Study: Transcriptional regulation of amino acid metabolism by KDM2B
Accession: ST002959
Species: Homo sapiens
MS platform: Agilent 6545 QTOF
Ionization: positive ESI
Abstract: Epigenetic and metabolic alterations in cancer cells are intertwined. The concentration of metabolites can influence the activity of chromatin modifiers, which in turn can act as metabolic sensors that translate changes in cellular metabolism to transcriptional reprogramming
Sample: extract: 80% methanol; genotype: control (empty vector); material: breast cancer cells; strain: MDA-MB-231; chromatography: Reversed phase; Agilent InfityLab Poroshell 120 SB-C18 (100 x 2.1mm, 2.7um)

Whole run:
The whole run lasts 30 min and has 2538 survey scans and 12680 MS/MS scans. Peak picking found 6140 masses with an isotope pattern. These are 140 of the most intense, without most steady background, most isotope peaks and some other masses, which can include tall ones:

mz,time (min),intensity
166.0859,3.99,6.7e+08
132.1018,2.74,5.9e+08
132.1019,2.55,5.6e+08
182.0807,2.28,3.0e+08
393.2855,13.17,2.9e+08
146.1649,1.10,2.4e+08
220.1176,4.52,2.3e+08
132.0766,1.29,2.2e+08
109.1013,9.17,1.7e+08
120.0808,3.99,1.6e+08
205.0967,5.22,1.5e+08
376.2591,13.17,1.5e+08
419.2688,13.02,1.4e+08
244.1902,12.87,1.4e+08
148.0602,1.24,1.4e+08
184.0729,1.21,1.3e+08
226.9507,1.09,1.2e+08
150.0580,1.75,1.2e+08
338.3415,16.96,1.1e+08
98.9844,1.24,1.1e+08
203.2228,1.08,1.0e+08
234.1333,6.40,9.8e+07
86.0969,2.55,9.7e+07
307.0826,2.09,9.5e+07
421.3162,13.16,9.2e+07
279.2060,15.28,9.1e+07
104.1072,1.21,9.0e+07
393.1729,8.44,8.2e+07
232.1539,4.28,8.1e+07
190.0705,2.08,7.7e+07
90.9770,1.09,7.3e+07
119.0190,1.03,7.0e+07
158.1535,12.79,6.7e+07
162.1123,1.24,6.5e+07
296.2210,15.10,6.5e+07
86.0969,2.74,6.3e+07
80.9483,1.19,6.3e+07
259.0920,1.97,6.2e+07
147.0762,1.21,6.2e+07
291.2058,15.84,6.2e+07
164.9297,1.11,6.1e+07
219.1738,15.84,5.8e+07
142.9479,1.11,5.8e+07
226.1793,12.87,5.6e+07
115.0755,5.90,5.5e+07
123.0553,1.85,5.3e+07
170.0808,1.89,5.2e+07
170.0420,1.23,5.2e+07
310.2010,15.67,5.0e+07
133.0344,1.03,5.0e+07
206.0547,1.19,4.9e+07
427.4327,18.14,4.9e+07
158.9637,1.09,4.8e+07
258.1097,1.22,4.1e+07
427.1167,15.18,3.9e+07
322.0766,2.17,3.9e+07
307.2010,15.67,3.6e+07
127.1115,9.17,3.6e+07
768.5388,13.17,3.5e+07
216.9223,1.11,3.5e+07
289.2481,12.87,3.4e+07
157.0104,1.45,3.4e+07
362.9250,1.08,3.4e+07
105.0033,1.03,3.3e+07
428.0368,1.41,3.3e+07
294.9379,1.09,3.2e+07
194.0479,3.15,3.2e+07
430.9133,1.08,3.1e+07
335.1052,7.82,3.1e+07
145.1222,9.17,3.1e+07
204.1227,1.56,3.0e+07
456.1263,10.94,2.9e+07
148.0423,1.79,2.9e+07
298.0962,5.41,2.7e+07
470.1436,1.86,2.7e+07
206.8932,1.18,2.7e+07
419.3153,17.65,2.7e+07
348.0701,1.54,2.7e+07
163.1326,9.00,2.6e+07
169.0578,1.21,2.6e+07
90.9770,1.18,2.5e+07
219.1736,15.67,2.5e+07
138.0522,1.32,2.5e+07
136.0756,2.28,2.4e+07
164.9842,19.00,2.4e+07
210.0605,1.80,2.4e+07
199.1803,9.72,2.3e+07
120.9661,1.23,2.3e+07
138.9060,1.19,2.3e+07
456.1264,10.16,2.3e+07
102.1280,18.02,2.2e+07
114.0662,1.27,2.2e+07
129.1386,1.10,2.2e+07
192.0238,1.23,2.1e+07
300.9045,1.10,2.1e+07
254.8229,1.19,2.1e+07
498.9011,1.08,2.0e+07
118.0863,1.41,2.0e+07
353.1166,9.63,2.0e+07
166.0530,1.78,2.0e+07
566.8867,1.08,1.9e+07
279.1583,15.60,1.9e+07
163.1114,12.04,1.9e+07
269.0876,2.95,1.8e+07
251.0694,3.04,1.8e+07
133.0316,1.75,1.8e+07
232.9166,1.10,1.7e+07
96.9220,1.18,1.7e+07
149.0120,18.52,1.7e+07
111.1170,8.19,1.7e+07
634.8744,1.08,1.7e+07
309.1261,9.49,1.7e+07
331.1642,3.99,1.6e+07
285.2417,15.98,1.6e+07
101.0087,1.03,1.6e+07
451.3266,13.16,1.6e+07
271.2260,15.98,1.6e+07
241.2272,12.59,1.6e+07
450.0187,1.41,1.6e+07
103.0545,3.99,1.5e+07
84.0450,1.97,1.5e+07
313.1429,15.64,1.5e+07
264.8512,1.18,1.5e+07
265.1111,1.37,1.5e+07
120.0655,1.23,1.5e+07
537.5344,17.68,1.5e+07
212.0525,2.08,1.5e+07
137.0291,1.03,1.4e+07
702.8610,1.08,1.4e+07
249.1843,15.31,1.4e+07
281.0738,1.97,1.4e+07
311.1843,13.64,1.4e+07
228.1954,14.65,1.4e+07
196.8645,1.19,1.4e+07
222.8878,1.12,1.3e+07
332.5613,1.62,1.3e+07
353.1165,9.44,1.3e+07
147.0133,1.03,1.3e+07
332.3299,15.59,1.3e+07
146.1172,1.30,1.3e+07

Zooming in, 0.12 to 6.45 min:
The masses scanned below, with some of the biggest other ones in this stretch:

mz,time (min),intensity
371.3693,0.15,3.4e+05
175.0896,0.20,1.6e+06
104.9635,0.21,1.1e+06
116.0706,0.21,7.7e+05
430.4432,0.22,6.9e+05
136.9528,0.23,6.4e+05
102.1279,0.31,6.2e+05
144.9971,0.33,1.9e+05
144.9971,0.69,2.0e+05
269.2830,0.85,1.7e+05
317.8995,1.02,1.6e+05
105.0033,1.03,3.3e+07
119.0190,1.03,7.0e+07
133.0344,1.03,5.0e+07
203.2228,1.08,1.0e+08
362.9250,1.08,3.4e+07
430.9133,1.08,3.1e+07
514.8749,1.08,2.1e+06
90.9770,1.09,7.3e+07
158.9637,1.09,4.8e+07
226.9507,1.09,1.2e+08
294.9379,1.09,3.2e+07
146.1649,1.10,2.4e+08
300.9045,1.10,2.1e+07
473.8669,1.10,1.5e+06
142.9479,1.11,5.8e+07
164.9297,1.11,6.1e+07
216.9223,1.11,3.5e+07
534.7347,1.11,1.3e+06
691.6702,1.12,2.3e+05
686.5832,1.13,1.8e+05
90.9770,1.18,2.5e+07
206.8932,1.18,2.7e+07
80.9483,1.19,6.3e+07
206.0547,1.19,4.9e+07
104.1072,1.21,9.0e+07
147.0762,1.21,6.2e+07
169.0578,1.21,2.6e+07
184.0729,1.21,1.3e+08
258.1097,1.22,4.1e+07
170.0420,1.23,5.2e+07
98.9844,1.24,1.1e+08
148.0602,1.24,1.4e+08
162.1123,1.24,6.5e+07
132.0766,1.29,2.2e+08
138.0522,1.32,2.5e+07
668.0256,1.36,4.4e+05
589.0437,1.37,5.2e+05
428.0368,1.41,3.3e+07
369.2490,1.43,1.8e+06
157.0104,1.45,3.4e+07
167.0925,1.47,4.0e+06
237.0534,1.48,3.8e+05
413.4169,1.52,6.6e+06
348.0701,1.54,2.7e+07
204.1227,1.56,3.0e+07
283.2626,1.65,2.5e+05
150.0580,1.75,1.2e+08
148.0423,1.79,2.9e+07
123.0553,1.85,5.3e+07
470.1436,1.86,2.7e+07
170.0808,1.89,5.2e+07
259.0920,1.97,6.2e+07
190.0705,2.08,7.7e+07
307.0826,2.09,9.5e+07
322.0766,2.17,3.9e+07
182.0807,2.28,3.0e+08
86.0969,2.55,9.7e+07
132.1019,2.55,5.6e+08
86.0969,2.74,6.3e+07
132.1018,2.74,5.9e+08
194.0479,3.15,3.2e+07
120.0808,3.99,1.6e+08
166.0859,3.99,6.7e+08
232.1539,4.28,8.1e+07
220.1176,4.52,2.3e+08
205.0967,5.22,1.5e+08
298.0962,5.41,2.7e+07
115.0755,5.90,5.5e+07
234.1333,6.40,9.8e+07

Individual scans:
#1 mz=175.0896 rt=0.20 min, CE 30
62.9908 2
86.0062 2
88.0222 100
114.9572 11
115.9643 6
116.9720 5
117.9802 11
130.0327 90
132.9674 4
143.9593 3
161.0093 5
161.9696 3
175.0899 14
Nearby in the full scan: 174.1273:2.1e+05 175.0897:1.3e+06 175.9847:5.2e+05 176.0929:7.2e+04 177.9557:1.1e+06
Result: Likely formula C7H14N2OS ([M+H]+, ion C7H15N2OS+). Confidence 0.89.
Fragment ions:
- 88.0222 C3H6NS+
- 130.0327 C5H8NOS+
- 175.0899 C7H15N2OS+ precursor
Ranked candidates for C7H14N2OS [M+H]+:
- N,N-dimethylmorpholine-4-carbothioamide, CN(C)C(=S)N1CCOCC1, p=0.37
- none of these, p=0.63

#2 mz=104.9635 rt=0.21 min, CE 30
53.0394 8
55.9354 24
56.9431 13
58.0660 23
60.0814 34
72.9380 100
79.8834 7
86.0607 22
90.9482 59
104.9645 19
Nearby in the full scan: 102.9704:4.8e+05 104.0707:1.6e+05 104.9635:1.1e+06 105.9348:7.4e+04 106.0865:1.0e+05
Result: Reads as iron adduct ion (FeCH5O2+). Confidence 0.97.

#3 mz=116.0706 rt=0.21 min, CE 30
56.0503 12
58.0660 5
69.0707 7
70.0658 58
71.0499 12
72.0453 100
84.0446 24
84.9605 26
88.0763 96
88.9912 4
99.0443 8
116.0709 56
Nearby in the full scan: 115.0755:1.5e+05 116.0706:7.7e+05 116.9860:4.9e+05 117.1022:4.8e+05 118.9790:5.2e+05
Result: Likely formula C5H9NO2 ([M+H]+, ion C5H10NO2+). Confidence 0.77.
Fragment ions:
- 56.0503 C3H6N+
- 58.0660 C3H8N+
- 70.0658 C4H8N+
- 71.0499 C4H7O+
- 72.0453 C3H6NO+
- 84.0446 C4H6NO+
- 88.0763 C4H10NO+
- 99.0443 C5H7O2+
- 116.0709 C5H10NO2+ precursor

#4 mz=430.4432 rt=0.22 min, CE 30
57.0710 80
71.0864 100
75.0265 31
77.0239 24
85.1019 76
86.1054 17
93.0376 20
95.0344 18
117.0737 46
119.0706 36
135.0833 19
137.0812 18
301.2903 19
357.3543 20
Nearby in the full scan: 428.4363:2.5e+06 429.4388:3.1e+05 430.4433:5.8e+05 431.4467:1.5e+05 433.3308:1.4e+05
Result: Small ions: 137.0812 C5H13O4+, 119.0706 C5H11O3+, 85.1019 C6H13+, 77.0239 C2H5O3+. No formula scored well. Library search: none.

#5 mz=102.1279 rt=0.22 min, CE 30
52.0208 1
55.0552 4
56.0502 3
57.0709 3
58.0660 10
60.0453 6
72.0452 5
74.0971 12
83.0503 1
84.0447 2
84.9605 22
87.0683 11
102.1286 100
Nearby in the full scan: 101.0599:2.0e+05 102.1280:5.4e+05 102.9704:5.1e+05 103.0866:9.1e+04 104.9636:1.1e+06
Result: Ion formula probably C6H16N+.

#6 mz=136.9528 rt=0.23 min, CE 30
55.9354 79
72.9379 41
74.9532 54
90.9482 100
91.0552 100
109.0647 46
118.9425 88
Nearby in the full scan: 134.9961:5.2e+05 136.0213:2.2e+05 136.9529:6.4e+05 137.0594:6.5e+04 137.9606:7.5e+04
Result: Likely inorganic or metal-containing ion. Confidence 0.80.

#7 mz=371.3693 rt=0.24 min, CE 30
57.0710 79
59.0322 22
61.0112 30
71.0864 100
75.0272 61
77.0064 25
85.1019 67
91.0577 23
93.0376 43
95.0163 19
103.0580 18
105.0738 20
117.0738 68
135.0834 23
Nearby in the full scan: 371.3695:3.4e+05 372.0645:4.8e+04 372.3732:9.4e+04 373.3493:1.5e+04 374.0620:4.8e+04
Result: Small ions: 85.1019 C6H13+. No formula scored well. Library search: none.

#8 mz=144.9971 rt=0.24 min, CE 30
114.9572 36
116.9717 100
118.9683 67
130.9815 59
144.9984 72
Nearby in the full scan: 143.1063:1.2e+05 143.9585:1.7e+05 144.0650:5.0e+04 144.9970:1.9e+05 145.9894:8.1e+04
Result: Likely inorganic or metal-containing ion. Confidence 0.80.

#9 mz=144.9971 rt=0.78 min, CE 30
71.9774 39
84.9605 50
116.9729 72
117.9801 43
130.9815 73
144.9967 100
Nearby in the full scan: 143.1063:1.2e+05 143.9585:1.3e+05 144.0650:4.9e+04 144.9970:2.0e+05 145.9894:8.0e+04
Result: Likely inorganic or metal-containing ion. Confidence 0.80.

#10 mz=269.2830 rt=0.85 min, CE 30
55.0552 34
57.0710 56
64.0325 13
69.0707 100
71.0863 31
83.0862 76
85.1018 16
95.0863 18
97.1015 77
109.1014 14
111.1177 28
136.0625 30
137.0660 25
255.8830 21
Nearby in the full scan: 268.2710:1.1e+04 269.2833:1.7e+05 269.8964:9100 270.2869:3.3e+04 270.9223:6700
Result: A weak lead: FOH 18:1, C18H36O, [M+H]+. Confidence 0.62.
Fragment ions:
- 55.0552 C4H7+
- 57.0710 C4H9+
- 69.0707 C5H9+
- 71.0863 C5H11+
- 83.0862 C6H11+
- 85.1018 C6H13+
- 95.0863 C7H11+
- 97.1015 C7H13+
- 109.1014 C8H13+
- 111.1177 C8H15+

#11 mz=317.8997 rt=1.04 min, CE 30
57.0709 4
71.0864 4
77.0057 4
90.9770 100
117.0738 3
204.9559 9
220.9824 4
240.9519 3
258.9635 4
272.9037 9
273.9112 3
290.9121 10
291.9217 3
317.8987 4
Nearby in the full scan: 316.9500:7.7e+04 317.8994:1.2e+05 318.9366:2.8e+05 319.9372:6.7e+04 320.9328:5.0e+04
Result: Likely inorganic or metal-containing ion. Confidence 0.65.

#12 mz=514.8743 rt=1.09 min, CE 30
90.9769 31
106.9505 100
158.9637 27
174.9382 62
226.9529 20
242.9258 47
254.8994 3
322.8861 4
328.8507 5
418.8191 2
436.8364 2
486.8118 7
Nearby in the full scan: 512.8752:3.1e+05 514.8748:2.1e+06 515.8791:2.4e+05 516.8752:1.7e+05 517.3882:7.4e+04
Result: Likely inorganic or metal-containing ion. Confidence 0.80.

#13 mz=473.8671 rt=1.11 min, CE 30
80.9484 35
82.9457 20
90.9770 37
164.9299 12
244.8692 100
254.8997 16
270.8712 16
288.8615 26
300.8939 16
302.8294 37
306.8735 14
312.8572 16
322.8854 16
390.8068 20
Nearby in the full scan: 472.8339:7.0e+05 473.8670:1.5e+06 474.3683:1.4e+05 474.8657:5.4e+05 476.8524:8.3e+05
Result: Likely inorganic or metal-containing ion. Confidence 0.80.

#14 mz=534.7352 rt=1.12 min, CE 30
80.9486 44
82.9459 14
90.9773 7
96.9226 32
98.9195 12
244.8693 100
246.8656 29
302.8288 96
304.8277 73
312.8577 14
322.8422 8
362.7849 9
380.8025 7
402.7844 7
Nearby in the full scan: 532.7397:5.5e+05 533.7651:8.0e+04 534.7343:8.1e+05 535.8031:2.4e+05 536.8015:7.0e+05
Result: Likely inorganic or metal-containing ion. Confidence 0.65.

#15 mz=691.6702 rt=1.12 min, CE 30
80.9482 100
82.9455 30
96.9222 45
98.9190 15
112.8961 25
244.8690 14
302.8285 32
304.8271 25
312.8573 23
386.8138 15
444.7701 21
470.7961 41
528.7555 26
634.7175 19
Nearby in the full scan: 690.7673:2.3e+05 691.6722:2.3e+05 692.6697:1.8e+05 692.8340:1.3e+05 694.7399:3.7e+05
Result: Likely inorganic or metal-containing ion. Confidence 0.65.

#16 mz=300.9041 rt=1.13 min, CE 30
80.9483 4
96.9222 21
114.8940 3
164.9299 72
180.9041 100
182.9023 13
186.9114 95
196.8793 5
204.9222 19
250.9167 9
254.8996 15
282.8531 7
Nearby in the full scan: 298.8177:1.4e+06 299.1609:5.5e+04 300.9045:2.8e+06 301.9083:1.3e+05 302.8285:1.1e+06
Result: Likely inorganic or metal-containing ion. Confidence 0.80.

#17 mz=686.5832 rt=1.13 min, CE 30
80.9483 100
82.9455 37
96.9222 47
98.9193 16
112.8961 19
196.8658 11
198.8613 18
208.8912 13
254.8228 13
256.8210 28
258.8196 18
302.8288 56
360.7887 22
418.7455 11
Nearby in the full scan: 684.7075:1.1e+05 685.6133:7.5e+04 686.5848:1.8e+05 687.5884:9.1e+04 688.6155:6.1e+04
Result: Likely inorganic or metal-containing ion. Confidence 0.80.

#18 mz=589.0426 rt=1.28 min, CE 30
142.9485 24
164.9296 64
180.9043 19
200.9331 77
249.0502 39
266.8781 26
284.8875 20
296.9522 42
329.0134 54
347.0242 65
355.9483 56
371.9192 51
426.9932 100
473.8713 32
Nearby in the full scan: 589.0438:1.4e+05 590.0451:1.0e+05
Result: Precursor loses C6H10O5 to 426.9932. No formula scored well. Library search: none.

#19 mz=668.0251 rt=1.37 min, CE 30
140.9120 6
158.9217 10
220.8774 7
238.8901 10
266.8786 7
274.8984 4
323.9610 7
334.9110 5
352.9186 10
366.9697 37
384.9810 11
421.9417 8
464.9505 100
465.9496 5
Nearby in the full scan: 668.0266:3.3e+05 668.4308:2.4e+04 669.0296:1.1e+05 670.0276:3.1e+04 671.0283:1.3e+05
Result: Likely inorganic or metal-containing ion. Confidence 0.80.

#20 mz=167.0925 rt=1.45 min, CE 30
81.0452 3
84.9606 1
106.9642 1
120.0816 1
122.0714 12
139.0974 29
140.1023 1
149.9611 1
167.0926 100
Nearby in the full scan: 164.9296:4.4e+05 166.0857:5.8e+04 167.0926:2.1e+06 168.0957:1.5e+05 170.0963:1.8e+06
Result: Ion formula probably C7H11N4O+. This spectrum alone may not be enough to confirm it. Confidence 0.61.
Fragment ions:
- 81.0452 C4H5N2+
- 122.0714 C6H8N3+
- 139.0974 C6H11N4+
- 167.0926 C7H11N4O+ precursor
Ranked candidates for C7H10N4O [M+H]+:
- 4-amino-5-formamidomethyl-2-methylpyrimidine, Cc1ncc(CNC=O)c(N)n1, p=0.34
- none of these, p=0.66

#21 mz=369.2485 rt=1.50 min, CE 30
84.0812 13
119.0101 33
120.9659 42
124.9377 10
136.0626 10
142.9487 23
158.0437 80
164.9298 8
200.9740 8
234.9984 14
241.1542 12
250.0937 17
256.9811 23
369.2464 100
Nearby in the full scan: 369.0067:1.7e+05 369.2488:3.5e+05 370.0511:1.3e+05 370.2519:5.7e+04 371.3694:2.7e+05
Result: Small ions: 136.0626 C5H6N5+, 84.0812 C5H10N+. No formula scored well. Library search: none.

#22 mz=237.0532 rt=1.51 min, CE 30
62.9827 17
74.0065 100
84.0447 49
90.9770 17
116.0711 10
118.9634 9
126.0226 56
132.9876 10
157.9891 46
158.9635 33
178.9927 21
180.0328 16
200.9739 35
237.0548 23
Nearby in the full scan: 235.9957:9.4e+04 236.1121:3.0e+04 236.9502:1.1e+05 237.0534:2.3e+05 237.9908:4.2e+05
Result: Ion formula probably C7H13N2O5S+. Confidence 0.68.
Fragment ions:
- 74.0065 C2H4NS+
- 84.0447 C4H6NO+
- 116.0711 C5H10NO2+
- 126.0226 C2H8NO3S+
- 132.9876 C2HN2O5+
- 158.9635 C4HNO4S+•
- 180.0328 C5H10NO4S+
- 237.0548 C7H13N2O5S+ precursor

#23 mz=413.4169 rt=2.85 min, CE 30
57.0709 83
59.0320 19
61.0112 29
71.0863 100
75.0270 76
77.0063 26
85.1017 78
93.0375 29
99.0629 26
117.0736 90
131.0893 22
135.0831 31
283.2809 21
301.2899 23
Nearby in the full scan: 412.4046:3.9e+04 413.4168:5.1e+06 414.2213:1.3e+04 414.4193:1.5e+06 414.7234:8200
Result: Small ions: 85.1017 C6H13+, 71.0863 C5H11+. No formula scored well. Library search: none.

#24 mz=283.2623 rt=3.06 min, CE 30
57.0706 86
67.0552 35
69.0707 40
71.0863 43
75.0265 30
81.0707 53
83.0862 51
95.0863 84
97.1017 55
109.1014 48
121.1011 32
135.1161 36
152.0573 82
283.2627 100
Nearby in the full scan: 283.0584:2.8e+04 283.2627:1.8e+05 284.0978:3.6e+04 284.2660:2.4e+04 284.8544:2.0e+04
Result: Composition C18H35O2+; not identified further. Confidence 1.00.
Fragment ions:
- 57.0706 C4H9+
- 67.0552 C5H7+
- 69.0707 C5H9+
- 71.0863 C5H11+
- 81.0707 C6H9+
- 83.0862 C6H11+
- 95.0863 C7H11+
- 97.1017 C7H13+
- 109.1014 C8H13+
- 121.1011 C9H13+
- 283.2627 C18H35O2+ precursor

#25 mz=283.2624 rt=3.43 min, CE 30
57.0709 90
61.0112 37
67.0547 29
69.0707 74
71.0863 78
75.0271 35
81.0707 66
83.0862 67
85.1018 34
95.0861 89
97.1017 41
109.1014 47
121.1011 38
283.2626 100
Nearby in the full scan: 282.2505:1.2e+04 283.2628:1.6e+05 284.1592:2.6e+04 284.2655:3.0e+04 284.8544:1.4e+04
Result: Composition C18H35O2+; not identified further. Confidence 1.00.
Fragment ions:
- 57.0709 C4H9+
- 67.0547 C5H7+
- 69.0707 C5H9+
- 71.0863 C5H11+
- 81.0707 C6H9+
- 83.0862 C6H11+
- 85.1018 C6H13+
- 95.0861 C7H11+
- 97.1017 C7H13+
- 109.1014 C8H13+
- 121.1011 C9H13+
- 283.2626 C18H35O2+ precursor

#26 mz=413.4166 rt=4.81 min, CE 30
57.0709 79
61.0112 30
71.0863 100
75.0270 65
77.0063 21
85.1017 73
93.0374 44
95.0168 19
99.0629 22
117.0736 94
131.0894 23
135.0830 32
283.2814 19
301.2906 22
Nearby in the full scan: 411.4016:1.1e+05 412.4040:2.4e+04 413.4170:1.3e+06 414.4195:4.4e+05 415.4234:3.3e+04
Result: Small ions: 85.1017 C6H13+, 71.0863 C5H11+. No formula scored well. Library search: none.

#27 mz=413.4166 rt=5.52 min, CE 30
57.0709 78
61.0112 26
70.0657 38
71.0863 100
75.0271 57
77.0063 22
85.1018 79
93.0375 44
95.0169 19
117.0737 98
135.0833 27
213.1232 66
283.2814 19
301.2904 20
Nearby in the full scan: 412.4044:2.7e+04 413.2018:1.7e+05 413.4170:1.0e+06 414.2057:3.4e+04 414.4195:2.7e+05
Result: Small ions: 85.1018 C6H13+, 70.0657 C4H8N+. No formula scored well. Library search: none.

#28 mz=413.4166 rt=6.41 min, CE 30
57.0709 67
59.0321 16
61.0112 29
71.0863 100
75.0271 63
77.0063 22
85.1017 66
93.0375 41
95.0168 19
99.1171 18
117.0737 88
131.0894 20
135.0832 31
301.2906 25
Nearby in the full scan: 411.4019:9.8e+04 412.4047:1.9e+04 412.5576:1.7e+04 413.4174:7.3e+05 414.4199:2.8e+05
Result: Small ions: 99.1171 C7H15+, 85.1017 C6H13+. No formula scored well. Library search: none.

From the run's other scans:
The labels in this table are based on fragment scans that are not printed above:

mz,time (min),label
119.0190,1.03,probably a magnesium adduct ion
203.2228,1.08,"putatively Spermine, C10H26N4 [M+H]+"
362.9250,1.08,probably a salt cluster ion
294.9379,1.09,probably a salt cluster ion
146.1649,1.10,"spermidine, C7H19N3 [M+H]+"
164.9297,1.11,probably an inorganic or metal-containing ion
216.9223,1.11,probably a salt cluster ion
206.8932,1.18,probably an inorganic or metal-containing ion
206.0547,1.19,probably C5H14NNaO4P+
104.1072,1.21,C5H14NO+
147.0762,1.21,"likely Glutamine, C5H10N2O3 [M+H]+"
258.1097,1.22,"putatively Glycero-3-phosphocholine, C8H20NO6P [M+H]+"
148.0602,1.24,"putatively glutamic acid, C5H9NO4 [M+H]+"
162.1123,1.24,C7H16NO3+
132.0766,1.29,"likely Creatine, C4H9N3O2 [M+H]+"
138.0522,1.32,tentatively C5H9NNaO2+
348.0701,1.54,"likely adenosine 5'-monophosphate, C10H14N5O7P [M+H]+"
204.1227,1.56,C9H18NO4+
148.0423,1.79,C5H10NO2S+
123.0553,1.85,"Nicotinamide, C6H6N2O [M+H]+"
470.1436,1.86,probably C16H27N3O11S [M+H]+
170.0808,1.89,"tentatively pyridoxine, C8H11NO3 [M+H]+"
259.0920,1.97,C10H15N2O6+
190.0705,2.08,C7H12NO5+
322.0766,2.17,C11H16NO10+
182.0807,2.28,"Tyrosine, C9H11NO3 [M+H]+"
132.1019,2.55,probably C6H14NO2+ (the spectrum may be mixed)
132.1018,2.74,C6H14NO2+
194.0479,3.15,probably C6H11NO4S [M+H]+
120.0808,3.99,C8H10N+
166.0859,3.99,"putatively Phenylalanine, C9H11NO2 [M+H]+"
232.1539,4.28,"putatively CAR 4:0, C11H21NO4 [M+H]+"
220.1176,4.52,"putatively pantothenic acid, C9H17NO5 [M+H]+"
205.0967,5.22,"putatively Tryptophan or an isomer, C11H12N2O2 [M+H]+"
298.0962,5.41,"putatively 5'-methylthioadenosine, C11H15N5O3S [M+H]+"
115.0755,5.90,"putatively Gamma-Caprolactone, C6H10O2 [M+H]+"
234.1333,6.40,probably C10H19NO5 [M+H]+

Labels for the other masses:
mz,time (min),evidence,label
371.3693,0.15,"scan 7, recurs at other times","not assigned (perhaps background, or a peak's tail)"
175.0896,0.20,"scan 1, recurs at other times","probably C7H14N2OS [M+H]+ (perhaps background, or a peak's tail)"
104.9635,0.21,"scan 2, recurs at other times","probably an iron adduct ion (perhaps background, or a peak's tail)"
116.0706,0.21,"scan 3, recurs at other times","probably C5H9NO2 [M+H]+ (perhaps background, or a peak's tail)"
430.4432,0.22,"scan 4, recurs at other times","not assigned (perhaps background, or a peak's tail)"
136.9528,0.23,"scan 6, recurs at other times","probably an inorganic or metal-containing ion (perhaps background, or a peak's tail)"
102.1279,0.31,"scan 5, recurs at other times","tentatively C6H16N+ (perhaps background, or a peak's tail)"
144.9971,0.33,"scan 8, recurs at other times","probably an inorganic or metal-containing ion (perhaps background, or a peak's tail)"
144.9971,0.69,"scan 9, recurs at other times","probably an inorganic or metal-containing ion (perhaps background, or a peak's tail)"
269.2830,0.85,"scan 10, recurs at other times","tentatively FOH 18:1, C18H36O [M+H]+ (perhaps background, or a peak's tail)"
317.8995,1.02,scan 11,probably an inorganic or metal-containing ion
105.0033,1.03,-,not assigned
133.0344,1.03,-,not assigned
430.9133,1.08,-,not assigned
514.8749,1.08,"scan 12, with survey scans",probably an isotope peak of 512.8751
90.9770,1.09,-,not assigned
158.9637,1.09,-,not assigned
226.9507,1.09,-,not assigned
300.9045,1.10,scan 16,probably an inorganic or metal-containing ion
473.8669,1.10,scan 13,probably an inorganic or metal-containing ion
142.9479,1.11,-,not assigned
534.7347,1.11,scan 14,probably an inorganic or metal-containing ion
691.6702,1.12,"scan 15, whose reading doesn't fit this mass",not assigned
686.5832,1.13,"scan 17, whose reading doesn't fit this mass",not assigned
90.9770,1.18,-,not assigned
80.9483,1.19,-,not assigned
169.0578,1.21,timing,probably [M+Na]+ of the molecule that gives 147.0762 (likely Glutamine)
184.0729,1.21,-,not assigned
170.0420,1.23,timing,probably [M+Na]+ of the molecule that gives 148.0602 (putatively glutamic acid)
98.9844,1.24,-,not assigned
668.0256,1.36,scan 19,probably an inorganic or metal-containing ion
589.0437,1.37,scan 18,not assigned
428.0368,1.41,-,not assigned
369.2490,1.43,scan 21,not assigned
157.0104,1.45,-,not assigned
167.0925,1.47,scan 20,tentatively C7H11N4O+
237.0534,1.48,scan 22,tentatively C7H13N2O5S+
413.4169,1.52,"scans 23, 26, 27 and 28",not assigned
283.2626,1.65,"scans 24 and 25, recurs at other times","C18H35O2+ (perhaps background, or a peak's tail)"
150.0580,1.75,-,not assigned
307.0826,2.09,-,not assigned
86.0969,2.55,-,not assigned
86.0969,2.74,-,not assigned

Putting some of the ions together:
- At 1.21 min, 2 masses probably come from one molecule, likely Glutamine (C5H10N2O3): 147.0762 [M+H]+ and 169.0578 [M+Na]+.
- At 1.24 min, 2 masses probably come from one molecule, putatively glutamic acid (C5H9NO4): 148.0602 [M+H]+ and 170.0420 [M+Na]+.